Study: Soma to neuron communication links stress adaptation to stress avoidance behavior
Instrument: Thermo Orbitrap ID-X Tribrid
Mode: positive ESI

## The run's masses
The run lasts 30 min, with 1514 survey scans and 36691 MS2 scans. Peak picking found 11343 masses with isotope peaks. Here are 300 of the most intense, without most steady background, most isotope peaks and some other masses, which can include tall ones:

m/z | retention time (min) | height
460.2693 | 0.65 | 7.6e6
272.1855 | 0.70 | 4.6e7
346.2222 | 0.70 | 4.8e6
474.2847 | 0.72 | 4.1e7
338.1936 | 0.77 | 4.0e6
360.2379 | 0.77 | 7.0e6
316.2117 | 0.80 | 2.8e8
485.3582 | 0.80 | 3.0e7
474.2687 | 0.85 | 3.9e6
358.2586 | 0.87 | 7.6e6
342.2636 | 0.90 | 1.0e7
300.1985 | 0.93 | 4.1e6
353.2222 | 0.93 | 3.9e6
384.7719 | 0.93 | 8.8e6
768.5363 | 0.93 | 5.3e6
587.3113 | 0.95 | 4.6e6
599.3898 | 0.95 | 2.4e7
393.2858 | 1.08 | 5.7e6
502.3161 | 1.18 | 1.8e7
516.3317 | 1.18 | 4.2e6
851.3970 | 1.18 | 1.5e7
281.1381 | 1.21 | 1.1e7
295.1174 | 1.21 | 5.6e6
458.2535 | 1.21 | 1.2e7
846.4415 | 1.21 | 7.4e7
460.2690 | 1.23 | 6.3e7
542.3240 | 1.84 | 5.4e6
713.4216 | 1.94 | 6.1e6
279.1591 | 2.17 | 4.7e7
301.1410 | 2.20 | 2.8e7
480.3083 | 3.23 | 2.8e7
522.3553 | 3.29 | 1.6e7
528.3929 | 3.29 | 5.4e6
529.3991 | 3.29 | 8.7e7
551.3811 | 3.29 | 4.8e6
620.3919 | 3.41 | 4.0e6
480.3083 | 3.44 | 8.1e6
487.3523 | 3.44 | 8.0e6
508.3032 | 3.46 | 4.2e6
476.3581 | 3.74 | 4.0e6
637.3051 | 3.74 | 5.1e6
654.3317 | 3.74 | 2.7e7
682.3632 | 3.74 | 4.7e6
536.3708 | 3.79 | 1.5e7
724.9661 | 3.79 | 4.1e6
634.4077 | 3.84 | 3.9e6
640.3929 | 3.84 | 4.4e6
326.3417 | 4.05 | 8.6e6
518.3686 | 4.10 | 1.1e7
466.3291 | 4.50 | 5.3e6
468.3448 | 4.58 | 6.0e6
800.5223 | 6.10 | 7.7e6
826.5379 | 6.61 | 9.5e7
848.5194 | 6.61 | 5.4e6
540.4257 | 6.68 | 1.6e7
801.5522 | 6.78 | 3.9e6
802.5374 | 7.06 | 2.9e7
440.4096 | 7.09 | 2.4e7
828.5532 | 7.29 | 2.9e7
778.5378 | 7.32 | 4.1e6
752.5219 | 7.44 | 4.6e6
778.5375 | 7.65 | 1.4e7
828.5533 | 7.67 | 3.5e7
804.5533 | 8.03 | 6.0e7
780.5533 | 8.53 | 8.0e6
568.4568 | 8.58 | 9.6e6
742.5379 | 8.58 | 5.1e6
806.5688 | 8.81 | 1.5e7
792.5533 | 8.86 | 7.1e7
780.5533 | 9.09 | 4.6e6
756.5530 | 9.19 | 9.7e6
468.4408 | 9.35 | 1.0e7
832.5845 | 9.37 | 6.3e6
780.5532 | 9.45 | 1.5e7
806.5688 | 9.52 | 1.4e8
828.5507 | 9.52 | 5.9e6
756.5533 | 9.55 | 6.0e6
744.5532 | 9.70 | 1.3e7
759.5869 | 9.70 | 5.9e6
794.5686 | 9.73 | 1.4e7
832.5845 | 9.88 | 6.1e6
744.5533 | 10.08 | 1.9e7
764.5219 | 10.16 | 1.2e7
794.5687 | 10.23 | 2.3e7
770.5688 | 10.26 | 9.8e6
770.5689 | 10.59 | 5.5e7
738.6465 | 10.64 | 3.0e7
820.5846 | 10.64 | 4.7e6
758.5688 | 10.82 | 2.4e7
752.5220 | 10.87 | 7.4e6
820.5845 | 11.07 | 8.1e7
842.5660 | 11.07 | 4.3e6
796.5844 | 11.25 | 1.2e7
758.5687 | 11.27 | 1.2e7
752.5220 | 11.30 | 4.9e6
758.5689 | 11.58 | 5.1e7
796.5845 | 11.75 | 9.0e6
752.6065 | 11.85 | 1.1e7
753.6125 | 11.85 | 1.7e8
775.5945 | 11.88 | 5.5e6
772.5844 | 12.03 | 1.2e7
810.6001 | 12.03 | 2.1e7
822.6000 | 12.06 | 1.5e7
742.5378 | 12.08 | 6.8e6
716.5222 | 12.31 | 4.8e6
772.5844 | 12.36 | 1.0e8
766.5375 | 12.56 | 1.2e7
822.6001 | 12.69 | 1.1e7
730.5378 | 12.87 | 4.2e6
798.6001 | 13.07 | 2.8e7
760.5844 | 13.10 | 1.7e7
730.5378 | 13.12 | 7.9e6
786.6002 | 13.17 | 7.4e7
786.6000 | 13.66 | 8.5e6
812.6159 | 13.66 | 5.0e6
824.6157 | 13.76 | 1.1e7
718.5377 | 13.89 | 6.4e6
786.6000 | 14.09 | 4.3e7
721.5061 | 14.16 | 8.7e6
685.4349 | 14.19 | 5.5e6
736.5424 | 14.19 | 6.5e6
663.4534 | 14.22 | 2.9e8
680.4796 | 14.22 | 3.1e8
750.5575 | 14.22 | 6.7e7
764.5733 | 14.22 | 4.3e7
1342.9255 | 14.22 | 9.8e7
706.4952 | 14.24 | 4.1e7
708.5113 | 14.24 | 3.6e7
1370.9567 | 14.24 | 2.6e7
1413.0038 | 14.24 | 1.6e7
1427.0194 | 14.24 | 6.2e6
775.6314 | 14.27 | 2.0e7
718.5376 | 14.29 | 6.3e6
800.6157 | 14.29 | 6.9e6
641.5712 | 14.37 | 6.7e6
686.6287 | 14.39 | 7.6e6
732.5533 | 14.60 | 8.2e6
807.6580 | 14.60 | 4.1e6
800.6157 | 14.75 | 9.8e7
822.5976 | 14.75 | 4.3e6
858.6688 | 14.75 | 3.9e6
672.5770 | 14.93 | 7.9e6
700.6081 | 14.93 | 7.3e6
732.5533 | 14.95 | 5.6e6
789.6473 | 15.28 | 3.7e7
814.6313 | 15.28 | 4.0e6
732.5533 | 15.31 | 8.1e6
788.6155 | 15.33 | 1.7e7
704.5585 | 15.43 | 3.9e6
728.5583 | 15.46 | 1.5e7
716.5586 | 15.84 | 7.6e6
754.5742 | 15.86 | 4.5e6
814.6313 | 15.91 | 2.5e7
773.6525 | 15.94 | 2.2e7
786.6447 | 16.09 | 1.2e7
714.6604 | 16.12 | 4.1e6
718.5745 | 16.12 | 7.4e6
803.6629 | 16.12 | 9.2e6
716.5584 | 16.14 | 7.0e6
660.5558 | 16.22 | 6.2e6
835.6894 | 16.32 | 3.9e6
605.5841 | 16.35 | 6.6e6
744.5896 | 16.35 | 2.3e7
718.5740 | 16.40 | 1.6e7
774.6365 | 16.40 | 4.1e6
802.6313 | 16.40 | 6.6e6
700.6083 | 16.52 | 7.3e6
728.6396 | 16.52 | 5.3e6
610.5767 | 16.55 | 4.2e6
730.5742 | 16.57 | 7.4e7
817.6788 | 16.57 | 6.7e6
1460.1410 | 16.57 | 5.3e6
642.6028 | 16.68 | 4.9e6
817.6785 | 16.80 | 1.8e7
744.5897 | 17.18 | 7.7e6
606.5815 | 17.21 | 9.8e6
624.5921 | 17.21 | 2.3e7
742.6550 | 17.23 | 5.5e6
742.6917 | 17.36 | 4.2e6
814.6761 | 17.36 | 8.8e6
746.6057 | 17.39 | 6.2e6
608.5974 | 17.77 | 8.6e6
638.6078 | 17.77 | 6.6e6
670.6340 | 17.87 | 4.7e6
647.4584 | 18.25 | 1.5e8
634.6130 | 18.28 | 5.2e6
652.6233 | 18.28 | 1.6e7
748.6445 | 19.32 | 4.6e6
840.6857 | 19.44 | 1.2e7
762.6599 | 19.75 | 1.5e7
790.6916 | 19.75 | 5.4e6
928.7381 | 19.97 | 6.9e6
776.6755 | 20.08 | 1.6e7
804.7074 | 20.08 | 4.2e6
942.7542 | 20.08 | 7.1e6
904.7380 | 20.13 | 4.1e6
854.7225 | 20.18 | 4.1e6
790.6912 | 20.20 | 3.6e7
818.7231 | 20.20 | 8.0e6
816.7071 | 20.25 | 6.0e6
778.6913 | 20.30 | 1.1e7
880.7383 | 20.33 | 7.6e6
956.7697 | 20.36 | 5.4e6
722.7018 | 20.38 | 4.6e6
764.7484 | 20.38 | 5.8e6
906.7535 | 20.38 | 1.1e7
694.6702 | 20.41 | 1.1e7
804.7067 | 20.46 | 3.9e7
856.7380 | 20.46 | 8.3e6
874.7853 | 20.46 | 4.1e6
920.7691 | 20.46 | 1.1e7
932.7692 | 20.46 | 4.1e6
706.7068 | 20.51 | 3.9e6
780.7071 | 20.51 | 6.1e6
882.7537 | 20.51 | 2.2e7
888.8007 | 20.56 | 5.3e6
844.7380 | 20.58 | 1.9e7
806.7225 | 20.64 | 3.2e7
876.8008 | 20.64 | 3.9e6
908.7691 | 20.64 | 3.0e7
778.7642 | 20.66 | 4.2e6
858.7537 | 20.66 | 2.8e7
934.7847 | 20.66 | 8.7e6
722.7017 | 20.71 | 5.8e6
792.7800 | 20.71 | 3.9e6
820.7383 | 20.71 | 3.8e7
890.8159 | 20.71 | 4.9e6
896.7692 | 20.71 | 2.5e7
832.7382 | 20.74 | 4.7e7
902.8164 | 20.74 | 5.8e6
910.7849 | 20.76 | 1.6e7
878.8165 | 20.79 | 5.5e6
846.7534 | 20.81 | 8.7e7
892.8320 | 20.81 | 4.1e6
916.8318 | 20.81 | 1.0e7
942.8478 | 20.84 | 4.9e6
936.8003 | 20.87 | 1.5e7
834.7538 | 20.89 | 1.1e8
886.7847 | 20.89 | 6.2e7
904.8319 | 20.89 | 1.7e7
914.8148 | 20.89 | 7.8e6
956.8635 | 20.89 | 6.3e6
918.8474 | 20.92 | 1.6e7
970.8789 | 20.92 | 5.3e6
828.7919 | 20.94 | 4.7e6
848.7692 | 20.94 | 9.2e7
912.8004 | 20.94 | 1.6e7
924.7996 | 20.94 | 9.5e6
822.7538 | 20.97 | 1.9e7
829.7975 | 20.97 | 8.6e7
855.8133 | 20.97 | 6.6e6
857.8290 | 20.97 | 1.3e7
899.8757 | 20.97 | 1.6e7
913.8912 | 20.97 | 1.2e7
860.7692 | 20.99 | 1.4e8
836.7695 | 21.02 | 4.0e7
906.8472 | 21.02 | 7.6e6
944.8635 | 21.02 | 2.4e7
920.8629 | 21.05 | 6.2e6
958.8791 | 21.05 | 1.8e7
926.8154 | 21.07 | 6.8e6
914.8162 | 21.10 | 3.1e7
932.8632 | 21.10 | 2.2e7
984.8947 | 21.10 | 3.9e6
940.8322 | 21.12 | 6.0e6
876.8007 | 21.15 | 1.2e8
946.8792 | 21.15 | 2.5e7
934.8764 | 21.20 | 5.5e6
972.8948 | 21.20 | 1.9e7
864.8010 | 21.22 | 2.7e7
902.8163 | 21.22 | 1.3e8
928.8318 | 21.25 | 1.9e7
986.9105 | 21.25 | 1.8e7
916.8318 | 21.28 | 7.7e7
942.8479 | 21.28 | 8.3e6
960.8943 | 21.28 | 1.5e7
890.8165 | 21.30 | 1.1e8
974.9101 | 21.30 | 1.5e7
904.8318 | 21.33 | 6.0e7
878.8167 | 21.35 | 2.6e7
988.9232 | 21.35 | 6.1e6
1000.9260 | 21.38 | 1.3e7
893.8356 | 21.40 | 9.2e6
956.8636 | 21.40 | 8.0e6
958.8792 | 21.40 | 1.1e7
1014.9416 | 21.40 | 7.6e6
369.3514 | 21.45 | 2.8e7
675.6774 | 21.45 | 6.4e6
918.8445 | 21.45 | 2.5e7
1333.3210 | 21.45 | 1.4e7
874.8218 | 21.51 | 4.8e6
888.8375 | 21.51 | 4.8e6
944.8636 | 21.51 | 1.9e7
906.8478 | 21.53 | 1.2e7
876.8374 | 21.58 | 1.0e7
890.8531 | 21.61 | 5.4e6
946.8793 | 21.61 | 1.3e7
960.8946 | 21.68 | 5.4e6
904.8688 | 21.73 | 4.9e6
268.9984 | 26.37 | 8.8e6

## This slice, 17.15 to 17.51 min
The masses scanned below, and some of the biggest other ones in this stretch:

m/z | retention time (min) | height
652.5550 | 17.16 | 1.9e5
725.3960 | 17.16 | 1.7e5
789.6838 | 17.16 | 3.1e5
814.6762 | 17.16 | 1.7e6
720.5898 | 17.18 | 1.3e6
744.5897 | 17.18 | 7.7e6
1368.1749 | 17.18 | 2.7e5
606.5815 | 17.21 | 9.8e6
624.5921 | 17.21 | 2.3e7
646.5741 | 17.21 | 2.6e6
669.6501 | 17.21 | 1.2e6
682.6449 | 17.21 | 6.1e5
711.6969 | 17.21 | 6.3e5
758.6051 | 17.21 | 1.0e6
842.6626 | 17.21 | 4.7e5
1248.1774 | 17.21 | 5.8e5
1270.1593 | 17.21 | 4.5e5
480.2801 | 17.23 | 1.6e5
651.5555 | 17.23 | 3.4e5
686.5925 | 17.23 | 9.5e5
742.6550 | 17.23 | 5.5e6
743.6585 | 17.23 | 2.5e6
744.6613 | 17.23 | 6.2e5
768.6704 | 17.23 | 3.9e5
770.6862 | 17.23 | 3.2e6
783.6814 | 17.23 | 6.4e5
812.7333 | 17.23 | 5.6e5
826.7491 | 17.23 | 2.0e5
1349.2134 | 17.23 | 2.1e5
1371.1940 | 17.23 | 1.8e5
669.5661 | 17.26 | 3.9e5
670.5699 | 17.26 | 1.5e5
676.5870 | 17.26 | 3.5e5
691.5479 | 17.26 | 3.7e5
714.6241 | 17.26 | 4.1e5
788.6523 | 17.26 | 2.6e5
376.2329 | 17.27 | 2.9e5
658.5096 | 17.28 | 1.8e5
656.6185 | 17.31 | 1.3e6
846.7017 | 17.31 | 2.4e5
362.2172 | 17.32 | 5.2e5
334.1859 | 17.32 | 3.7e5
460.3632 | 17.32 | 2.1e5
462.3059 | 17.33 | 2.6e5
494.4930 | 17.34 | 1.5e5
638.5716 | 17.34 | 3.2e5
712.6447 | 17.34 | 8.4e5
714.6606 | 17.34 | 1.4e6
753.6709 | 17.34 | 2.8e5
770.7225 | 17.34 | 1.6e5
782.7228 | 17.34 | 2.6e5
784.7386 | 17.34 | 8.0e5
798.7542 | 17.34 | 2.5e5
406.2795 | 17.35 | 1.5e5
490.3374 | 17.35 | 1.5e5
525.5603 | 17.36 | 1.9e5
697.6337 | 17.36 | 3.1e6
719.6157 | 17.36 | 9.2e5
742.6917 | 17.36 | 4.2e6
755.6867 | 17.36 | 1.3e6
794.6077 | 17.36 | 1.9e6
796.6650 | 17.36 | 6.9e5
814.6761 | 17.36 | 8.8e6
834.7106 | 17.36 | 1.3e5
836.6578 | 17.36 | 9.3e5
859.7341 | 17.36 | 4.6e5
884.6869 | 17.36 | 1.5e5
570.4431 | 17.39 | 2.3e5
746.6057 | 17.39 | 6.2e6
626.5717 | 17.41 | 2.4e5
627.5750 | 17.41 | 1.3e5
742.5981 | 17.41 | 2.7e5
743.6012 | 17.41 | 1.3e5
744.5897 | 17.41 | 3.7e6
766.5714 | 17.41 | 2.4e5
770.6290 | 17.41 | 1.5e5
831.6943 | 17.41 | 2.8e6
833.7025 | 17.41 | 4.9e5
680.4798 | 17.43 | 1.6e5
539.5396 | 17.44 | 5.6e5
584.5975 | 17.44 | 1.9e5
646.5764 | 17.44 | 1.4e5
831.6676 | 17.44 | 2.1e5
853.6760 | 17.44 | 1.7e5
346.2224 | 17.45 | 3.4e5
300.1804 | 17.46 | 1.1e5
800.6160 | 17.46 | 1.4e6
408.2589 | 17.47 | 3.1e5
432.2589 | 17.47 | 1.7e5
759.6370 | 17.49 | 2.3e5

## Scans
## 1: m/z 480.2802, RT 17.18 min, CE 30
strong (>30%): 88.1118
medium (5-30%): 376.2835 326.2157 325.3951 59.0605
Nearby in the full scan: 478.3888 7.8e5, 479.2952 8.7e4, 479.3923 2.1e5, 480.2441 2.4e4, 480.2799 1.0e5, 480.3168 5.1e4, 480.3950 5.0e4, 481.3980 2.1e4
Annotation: Small ions: 88.1118 C5H14N+, 59.0605 C2H7N2+. The spectrum may be mixed.

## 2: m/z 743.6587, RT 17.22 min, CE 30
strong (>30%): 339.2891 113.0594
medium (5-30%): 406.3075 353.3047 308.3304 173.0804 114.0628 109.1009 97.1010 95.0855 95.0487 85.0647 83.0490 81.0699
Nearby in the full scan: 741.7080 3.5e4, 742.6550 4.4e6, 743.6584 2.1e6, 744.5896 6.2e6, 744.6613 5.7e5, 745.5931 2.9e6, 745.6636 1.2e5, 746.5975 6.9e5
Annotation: Small ions: 173.0804 C8H13O4+, 113.0594 C6H9O2+, 109.1009 C8H13+, 97.1010 C7H13+, 95.0855 C7H11+, 95.0487 C6H7O+, 85.0647 C5H9O+, 83.0490 C5H7O+, 81.0699 C6H9+.

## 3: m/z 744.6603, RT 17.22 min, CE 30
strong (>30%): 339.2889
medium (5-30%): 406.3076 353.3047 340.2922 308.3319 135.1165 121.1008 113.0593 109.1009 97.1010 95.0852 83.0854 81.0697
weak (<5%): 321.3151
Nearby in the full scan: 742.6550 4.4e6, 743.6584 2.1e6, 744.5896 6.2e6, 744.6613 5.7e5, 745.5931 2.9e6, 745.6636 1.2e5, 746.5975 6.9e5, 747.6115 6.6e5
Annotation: Tentative formulas, best first: C46H86N3O4+ 0.10. Small ions: 135.1165 C10H15+, 121.1008 C9H13+, 113.0593 C6H9O2+, 109.1009 C8H13+, 97.1010 C7H13+, 95.0852 C7H11+, 83.0854 C6H11+, 81.0697 C6H9+. The spectrum may be mixed.

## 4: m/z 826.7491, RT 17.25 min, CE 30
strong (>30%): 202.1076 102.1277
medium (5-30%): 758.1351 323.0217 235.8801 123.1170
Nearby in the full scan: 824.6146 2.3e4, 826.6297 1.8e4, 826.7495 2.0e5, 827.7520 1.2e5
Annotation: Small ions: 123.1170 C9H15+, 102.1277 C6H16N+.

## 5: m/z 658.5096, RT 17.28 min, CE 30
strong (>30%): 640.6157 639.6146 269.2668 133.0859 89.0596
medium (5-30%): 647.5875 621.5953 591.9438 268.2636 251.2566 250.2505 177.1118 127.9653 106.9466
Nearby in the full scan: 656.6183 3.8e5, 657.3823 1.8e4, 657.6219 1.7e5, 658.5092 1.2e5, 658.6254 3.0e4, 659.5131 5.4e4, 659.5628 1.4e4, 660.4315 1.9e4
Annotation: Tentative composition C33H72NO11+. This scan alone may not settle the call.

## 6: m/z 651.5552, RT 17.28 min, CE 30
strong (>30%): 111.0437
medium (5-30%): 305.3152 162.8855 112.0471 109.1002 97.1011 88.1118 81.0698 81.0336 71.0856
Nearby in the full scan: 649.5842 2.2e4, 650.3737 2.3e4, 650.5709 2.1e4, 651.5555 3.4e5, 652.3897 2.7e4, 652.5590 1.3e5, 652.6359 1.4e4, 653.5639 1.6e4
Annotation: Composition C40H75O6+; not identified further. This scan alone may not settle the call.
Annotated peaks:
- m/z 71.0856 C5H11+
- m/z 81.0336 C5H5O+
- m/z 81.0698 C6H9+
- m/z 97.1011 C7H13+
- m/z 109.1002 C8H13+
- m/z 111.0437 C6H7O2+

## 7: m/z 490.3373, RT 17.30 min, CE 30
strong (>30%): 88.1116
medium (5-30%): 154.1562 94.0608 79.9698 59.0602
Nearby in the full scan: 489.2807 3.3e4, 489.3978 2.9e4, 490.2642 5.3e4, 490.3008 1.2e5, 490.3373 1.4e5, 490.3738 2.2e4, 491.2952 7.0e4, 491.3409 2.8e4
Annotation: Small ions: 88.1116 C5H14N+, 59.0602 C2H7N2+. The spectrum may be mixed.

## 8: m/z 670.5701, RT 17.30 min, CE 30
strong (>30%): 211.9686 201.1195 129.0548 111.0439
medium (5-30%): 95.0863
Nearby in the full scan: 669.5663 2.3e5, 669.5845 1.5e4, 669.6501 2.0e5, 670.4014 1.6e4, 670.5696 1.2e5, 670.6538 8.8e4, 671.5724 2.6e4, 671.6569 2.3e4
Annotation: C40H77O7+; most likely C40H76O7 as [M+H]+. No structure assigned. What was isolated is the M+1 isotope of that ion.

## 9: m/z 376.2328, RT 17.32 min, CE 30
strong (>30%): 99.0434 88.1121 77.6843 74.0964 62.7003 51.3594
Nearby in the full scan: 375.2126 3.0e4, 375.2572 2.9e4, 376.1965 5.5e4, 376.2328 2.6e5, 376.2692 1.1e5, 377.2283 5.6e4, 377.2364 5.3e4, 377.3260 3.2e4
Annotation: Tentative composition C18H34NO7+.
Annotated peaks:
- m/z 74.0964 C4H12N+
- m/z 88.1121 C5H14N+
- m/z 99.0434 C5H7O2+

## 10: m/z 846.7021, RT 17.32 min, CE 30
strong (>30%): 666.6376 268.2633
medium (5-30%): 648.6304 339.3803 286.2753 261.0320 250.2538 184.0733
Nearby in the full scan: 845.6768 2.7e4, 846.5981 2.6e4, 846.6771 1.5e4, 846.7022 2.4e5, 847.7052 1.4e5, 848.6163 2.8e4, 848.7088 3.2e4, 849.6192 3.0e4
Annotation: C48H96NO10+; most likely C48H95NO10 as [M+H]+. No structure assigned. Class: Sphingolipids.
Annotated peaks:
- m/z 268.2633 C17H34NO+
- m/z 666.6376 C42H84NO4+

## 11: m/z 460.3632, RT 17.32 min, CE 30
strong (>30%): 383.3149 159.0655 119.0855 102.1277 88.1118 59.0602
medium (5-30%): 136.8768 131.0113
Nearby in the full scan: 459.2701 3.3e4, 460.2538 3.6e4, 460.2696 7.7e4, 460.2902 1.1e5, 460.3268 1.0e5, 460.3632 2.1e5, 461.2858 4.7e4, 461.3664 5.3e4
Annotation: Composition C25H50NO6+; not identified further.
Annotated peaks:
- m/z 119.0855 C9H11+
- m/z 159.0655 C7H11O4+
- m/z 383.3149 C23H43O4+ (C2H7NO2 lost)

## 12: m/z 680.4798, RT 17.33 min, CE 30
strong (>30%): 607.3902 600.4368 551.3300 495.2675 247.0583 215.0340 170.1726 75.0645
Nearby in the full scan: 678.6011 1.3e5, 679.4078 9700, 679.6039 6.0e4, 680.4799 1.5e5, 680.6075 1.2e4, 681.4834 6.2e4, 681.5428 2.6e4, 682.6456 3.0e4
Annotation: Tentative composition C42H67NO4P+. This scan alone may not settle the call.

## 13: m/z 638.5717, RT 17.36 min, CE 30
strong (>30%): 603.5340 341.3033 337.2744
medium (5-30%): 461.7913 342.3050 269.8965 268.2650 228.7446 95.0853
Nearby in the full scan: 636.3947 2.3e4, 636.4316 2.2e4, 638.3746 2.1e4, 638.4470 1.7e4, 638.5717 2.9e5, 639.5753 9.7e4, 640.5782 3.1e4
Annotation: Fragments are those of a diacylglycerol. Mass fits DG 18:0_18:2, C39H72O5, as [M+NH4]+.
Annotated peaks:
- m/z 95.0853 C7H11+
- m/z 603.5340 C39H71O4+ (H2O + NH3 lost)

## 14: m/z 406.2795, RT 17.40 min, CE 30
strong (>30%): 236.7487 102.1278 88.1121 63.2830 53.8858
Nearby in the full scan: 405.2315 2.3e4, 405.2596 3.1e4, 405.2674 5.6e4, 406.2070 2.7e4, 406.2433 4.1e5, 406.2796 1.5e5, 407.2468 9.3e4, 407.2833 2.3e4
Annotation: Tentative composition C20H40NO7+. This scan alone may not settle the call. The spectrum may be mixed.
Annotated peaks:
- m/z 88.1121 C5H14N+
- m/z 102.1278 C6H16N+

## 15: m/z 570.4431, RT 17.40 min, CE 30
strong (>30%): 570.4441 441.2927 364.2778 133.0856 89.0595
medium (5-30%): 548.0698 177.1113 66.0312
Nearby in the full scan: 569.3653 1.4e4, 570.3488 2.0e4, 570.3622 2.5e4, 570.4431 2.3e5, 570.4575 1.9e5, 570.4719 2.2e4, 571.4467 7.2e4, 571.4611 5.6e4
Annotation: Small ions: 133.0856 C6H13O3+, 89.0595 C4H9O2+. Commonly read as 133.0856 (polyethylene glycol unit), 89.0595 (polyethylene glycol unit), though other structures fit. The spectrum may be mixed.

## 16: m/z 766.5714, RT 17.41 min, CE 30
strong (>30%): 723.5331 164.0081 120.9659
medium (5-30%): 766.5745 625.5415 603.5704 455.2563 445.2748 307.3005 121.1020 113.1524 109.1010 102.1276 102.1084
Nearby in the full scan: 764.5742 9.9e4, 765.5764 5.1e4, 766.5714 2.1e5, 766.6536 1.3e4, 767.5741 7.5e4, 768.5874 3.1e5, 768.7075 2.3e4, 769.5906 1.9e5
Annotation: Tentative composition C42H82NNaO7P+. This scan alone may not settle the call.

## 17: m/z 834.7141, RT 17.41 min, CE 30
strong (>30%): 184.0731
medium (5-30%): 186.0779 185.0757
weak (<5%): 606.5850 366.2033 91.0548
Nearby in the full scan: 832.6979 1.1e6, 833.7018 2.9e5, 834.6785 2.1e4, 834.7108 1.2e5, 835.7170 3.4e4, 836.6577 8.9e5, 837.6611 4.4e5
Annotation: Likely the lipid SM 42:0;O3 (C47H97N2O7P, [M+H]+). What was isolated is the M+1 isotope of that ion.

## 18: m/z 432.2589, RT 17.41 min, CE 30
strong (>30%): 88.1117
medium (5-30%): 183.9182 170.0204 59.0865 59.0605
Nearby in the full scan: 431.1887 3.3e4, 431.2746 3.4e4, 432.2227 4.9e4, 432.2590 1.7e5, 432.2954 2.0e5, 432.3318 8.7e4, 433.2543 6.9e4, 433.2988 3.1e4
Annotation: Small ions: 88.1117 C5H14N+, 59.0605 C2H7N2+. The spectrum may be mixed.

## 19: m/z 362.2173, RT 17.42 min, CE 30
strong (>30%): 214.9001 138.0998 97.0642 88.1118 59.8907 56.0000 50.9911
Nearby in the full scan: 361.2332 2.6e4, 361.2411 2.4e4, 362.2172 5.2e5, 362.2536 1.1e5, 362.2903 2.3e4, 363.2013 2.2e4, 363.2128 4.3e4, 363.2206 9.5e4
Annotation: Composition C17H32NO7+; not identified further. This scan alone may not settle the call. Much of the strong signal is not assigned to this ion.

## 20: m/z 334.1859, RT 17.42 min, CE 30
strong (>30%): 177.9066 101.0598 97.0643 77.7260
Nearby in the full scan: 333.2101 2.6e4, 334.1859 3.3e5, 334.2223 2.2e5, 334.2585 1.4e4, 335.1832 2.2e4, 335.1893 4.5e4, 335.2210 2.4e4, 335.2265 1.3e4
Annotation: Tentative composition C15H28NO7+. This scan alone may not settle the call.
Annotated peaks:
- m/z 97.0643 C6H9O+
- m/z 101.0598 C5H9O2+

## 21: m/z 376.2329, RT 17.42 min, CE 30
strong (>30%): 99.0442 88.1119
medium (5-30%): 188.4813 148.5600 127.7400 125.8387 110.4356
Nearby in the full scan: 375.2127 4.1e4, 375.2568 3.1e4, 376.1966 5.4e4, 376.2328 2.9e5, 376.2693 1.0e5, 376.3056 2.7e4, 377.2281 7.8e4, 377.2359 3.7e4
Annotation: Tentative composition C18H34NO7+. This scan alone may not settle the call. Much of the strong signal is not assigned to this ion.

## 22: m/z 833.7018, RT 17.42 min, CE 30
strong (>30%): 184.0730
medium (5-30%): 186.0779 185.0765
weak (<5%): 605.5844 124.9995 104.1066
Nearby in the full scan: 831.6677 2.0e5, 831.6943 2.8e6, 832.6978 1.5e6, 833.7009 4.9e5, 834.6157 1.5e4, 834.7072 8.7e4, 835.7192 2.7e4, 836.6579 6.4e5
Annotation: Tentatively the lipid SM 42:1;O3 (C47H95N2O7P, [M+H]+). What was isolated is the M+2 isotope of that ion.

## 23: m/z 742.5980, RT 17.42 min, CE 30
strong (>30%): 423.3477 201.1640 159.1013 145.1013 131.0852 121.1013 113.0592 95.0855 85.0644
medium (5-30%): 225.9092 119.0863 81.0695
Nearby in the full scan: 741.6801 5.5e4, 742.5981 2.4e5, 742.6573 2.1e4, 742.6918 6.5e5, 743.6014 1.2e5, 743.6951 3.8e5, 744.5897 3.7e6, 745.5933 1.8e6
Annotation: Tentative composition C46H80NO6+. The spectrum may be mixed.
Annotated peaks:
- m/z 81.0695 C6H9+
- m/z 85.0644 C5H9O+
- m/z 95.0855 C7H11+
- m/z 113.0592 C6H9O2+
- m/z 119.0863 C9H11+
- m/z 121.1013 C9H13+
- m/z 131.0852 C10H11+
- m/z 145.1013 C11H13+
- m/z 159.1013 C8H15O3+
- m/z 201.1640 C15H21+
- m/z 423.3477 C29H45NO+•

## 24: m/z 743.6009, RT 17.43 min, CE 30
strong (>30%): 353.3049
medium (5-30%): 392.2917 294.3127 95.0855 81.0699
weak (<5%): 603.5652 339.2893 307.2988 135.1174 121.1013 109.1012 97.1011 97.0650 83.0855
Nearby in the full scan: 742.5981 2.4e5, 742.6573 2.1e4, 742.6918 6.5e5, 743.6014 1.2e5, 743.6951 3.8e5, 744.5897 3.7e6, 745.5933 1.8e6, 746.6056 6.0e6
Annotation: Tentative composition C46H80NO6+. The spectrum may be mixed.

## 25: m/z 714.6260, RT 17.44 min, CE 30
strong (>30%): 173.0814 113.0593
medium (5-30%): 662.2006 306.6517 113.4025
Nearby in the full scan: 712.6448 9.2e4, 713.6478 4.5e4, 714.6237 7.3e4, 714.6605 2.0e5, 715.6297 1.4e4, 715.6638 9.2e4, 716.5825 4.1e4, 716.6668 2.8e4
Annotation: Tentative composition C42H84NO7+. This scan alone may not settle the call. The spectrum may be mixed.
Annotated peaks:
- m/z 113.0593 C6H9O2+
- m/z 173.0814 C8H13O4+

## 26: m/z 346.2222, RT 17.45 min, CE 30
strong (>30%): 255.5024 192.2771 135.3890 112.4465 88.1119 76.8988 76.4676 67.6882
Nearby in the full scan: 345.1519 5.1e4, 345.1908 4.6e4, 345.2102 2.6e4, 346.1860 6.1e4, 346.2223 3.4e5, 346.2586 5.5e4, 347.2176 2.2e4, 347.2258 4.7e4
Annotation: Tentative composition C17H32NO6+. This scan alone may not settle the call. Much of the strong signal is not assigned to this ion.

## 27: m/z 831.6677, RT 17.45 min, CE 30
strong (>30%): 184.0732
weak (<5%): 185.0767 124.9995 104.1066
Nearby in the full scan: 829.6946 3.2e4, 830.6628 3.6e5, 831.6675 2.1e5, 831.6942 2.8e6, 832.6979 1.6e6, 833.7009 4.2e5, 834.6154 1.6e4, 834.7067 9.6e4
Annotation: Lipid PC 39:1 (C47H92NO8P, [M+H]+); chains and positions are not fixed. What was isolated is the M+1 isotope of that ion. The spectrum may be mixed.

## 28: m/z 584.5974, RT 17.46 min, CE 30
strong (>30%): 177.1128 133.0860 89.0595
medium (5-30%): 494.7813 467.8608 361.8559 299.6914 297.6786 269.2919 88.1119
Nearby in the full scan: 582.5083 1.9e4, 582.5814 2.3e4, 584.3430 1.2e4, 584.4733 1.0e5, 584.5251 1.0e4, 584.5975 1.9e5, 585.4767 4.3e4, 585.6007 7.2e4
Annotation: Tentative composition C37H78NO3+. This scan alone may not settle the call.
Annotated peaks:
- m/z 88.1119 C5H14N+

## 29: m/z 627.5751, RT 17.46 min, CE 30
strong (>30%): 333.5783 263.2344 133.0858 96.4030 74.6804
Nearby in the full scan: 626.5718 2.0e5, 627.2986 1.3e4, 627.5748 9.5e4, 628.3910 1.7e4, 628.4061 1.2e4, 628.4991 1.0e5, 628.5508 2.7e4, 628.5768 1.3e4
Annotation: Composition C38H76NO5+; not identified further. What was isolated is the M+1 isotope of that ion.

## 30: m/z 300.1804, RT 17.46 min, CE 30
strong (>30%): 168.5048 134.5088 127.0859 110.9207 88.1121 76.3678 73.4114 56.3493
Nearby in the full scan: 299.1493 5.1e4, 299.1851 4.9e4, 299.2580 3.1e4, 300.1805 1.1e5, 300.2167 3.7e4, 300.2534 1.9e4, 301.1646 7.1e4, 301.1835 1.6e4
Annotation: Tentative composition C15H26NO5+. This ion alone may not settle the call. Much of the strong signal is not assigned to this ion.

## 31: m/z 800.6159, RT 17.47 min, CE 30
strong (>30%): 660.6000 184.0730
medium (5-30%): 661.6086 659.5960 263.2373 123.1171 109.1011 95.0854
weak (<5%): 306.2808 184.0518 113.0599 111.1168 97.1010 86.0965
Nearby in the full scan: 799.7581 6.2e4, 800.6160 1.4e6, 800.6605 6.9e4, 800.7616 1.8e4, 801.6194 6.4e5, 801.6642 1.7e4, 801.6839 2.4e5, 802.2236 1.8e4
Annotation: Composition C45H87NO8P+; not identified further. Class: Glycerophospholipids.
Annotated peaks:
- m/z 95.0854 C7H11+
- m/z 97.1010 C7H13+
- m/z 109.1011 C8H13+
- m/z 113.0599 C6H9O2+
- m/z 123.1171 C9H15+
- m/z 184.0730 C5H15NO4P+
- m/z 263.2373 C18H31O+
- m/z 659.5960 C43H79O4+

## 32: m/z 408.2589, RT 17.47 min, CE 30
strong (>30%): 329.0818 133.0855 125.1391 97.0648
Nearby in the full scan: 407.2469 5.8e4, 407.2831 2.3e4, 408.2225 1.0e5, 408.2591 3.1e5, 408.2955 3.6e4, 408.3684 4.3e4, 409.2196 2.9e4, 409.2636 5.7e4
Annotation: Tentative composition C19H38NO8+.
Annotated peaks:
- m/z 97.0648 C6H9O+
- m/z 133.0855 C6H13O3+

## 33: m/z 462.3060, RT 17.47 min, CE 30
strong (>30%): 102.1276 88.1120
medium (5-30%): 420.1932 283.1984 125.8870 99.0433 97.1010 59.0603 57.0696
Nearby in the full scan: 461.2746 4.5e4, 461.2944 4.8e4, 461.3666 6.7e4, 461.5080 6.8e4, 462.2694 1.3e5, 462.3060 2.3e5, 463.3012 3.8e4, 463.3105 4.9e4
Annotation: Small ions: 102.1276 C6H16N+, 97.1010 C7H13+, 88.1120 C5H14N+, 59.0603 C2H7N2+, 57.0696 C4H9+. The spectrum may be mixed.

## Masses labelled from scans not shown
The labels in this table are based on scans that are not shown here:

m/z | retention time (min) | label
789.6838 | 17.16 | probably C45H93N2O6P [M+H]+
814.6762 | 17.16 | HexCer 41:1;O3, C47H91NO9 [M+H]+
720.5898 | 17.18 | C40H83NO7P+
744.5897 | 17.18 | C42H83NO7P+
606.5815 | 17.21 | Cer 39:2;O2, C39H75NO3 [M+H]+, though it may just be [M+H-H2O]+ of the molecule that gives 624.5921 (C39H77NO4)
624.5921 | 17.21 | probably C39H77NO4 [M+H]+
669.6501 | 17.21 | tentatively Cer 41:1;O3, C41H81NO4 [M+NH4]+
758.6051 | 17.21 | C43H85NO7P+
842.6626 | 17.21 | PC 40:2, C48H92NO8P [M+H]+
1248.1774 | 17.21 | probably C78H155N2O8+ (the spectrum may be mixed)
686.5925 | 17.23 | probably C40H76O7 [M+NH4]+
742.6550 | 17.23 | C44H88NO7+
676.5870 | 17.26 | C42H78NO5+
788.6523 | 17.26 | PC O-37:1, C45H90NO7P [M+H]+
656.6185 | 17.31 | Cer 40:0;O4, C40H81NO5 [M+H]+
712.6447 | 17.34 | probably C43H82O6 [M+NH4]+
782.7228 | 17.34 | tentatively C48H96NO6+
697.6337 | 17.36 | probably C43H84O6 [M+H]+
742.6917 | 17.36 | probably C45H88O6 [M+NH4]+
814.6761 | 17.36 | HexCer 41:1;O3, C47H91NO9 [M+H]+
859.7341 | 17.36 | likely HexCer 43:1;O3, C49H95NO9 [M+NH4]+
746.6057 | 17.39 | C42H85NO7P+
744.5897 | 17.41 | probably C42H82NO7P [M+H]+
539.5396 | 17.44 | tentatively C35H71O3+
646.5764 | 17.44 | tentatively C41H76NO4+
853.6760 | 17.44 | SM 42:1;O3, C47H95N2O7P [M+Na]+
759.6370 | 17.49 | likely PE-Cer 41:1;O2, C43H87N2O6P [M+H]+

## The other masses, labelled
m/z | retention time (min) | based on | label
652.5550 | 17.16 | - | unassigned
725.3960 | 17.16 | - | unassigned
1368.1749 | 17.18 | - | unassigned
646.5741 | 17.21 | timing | probably [M+Na]+ of the molecule that gives 624.5921 (C39H77NO4)
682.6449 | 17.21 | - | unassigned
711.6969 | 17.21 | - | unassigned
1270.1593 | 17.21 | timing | probably [2M+Na]+ of the molecule that gives 624.5921 (C39H77NO4)
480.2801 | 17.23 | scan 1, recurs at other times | unassigned (perhaps background, or a peak's tail)
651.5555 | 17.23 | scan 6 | probably C40H75O6+
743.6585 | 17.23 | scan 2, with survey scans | probably an isotope peak of 742.6550
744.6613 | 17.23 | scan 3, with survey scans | probably an isotope peak of 742.6550
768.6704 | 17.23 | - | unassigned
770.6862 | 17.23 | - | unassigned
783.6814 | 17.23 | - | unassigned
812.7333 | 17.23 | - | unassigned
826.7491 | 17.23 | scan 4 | unassigned
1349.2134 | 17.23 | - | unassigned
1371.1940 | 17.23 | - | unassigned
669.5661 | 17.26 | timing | probably [M+H]+ of the molecule that gives 686.5925 (C40H76O7)
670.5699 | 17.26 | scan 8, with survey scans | probably an isotope peak of 669.5661
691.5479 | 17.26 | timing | probably [M+Na]+ of the molecule that gives 686.5925 (C40H76O7)
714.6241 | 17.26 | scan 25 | tentatively C42H84NO7+ (the spectrum may be mixed)
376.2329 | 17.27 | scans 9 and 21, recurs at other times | tentatively C18H34NO7+ (perhaps background, or a peak's tail)
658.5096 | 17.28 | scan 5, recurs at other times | tentatively C33H72NO11+ (perhaps background, or a peak's tail)
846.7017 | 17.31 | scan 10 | probably C48H95NO10 [M+H]+
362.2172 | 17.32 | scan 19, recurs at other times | probably C17H32NO7+ (the spectrum may be mixed) (perhaps background, or a peak's tail)
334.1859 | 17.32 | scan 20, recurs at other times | tentatively C15H28NO7+ (perhaps background, or a peak's tail)
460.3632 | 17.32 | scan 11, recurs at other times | C25H50NO6+ (perhaps background, or a peak's tail)
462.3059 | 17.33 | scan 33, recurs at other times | unassigned (perhaps background, or a peak's tail)
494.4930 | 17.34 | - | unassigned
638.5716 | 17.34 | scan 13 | DG 18:0_18:2, C39H72O5 [M+NH4]+
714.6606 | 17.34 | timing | probably [M+NH4]+ of the molecule that gives 697.6337 (C43H84O6)
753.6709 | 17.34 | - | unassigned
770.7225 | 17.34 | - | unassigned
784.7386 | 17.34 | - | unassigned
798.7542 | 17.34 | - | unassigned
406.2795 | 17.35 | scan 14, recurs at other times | tentatively C20H40NO7+ (the spectrum may be mixed) (perhaps background, or a peak's tail)
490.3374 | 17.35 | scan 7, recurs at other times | unassigned (perhaps background, or a peak's tail)
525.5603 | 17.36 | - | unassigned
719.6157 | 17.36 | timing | probably [M+Na]+ of the molecule that gives 697.6337 (C43H84O6)
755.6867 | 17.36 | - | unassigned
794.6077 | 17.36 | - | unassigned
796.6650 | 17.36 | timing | probably [M+H-H2O]+ of the molecule that gives 814.6761 (HexCer 41:1;O3)
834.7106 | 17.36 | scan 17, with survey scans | probably an isotope peak of 831.6943
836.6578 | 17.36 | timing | probably [M+Na]+ of the molecule that gives 814.6761 (HexCer 41:1;O3)
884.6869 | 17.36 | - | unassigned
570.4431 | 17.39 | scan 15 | unassigned
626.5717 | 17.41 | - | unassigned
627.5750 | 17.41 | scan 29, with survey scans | probably an isotope peak of 626.5717
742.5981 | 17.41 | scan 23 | tentatively C46H80NO6+ (the spectrum may be mixed)
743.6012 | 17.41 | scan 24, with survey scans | probably an isotope peak of 742.5981
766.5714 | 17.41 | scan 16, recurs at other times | tentatively C42H82NNaO7P+ (perhaps background, or a peak's tail)
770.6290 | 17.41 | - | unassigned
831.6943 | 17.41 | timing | probably [M+H]+ of the molecule that gives 853.6760 (SM 42:1;O3)
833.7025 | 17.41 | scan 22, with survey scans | probably an isotope peak of 831.6943
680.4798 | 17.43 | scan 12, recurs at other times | tentatively C42H67NO4P+ (perhaps background, or a peak's tail)
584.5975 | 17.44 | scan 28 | tentatively C37H78NO3+
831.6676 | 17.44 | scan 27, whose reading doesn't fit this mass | unassigned
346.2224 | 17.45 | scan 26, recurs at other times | tentatively C17H32NO6+ (the spectrum may be mixed) (perhaps background, or a peak's tail)
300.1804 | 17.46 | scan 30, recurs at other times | tentatively C15H26NO5+ (the spectrum may be mixed) (perhaps background, or a peak's tail)
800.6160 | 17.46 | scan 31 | C45H87NO8P+
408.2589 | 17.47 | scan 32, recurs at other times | tentatively C19H38NO8+ (perhaps background, or a peak's tail)
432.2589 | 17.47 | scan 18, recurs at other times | unassigned (perhaps background, or a peak's tail)

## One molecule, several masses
- At 17.21 min, 3 masses probably come from one molecule, C39H77NO4: 624.5921 [M+H]+, 646.5741 [M+Na]+ and 1270.1593 [2M+Na]+.
- At 17.23 min, 3 masses probably come from one molecule, C40H76O7: 686.5925 [M+NH4]+, 669.5661 [M+H]+ and 691.5479 [M+Na]+.
- At 17.36 min, 3 masses probably come from one molecule, HexCer 41:1;O3 (C47H91NO9): 814.6761 [M+H]+, 836.6578 [M+Na]+ and 796.6650 [M+H-H2O]+.
- At 17.36 min, 3 masses probably come from one molecule, C43H84O6: 697.6337 [M+H]+, 719.6157 [M+Na]+ and 714.6606 [M+NH4]+.
- At 17.44 min, 2 masses probably come from one molecule, SM 42:1;O3 (C47H95N2O7P): 853.6760 [M+Na]+ and 831.6943 [M+H]+.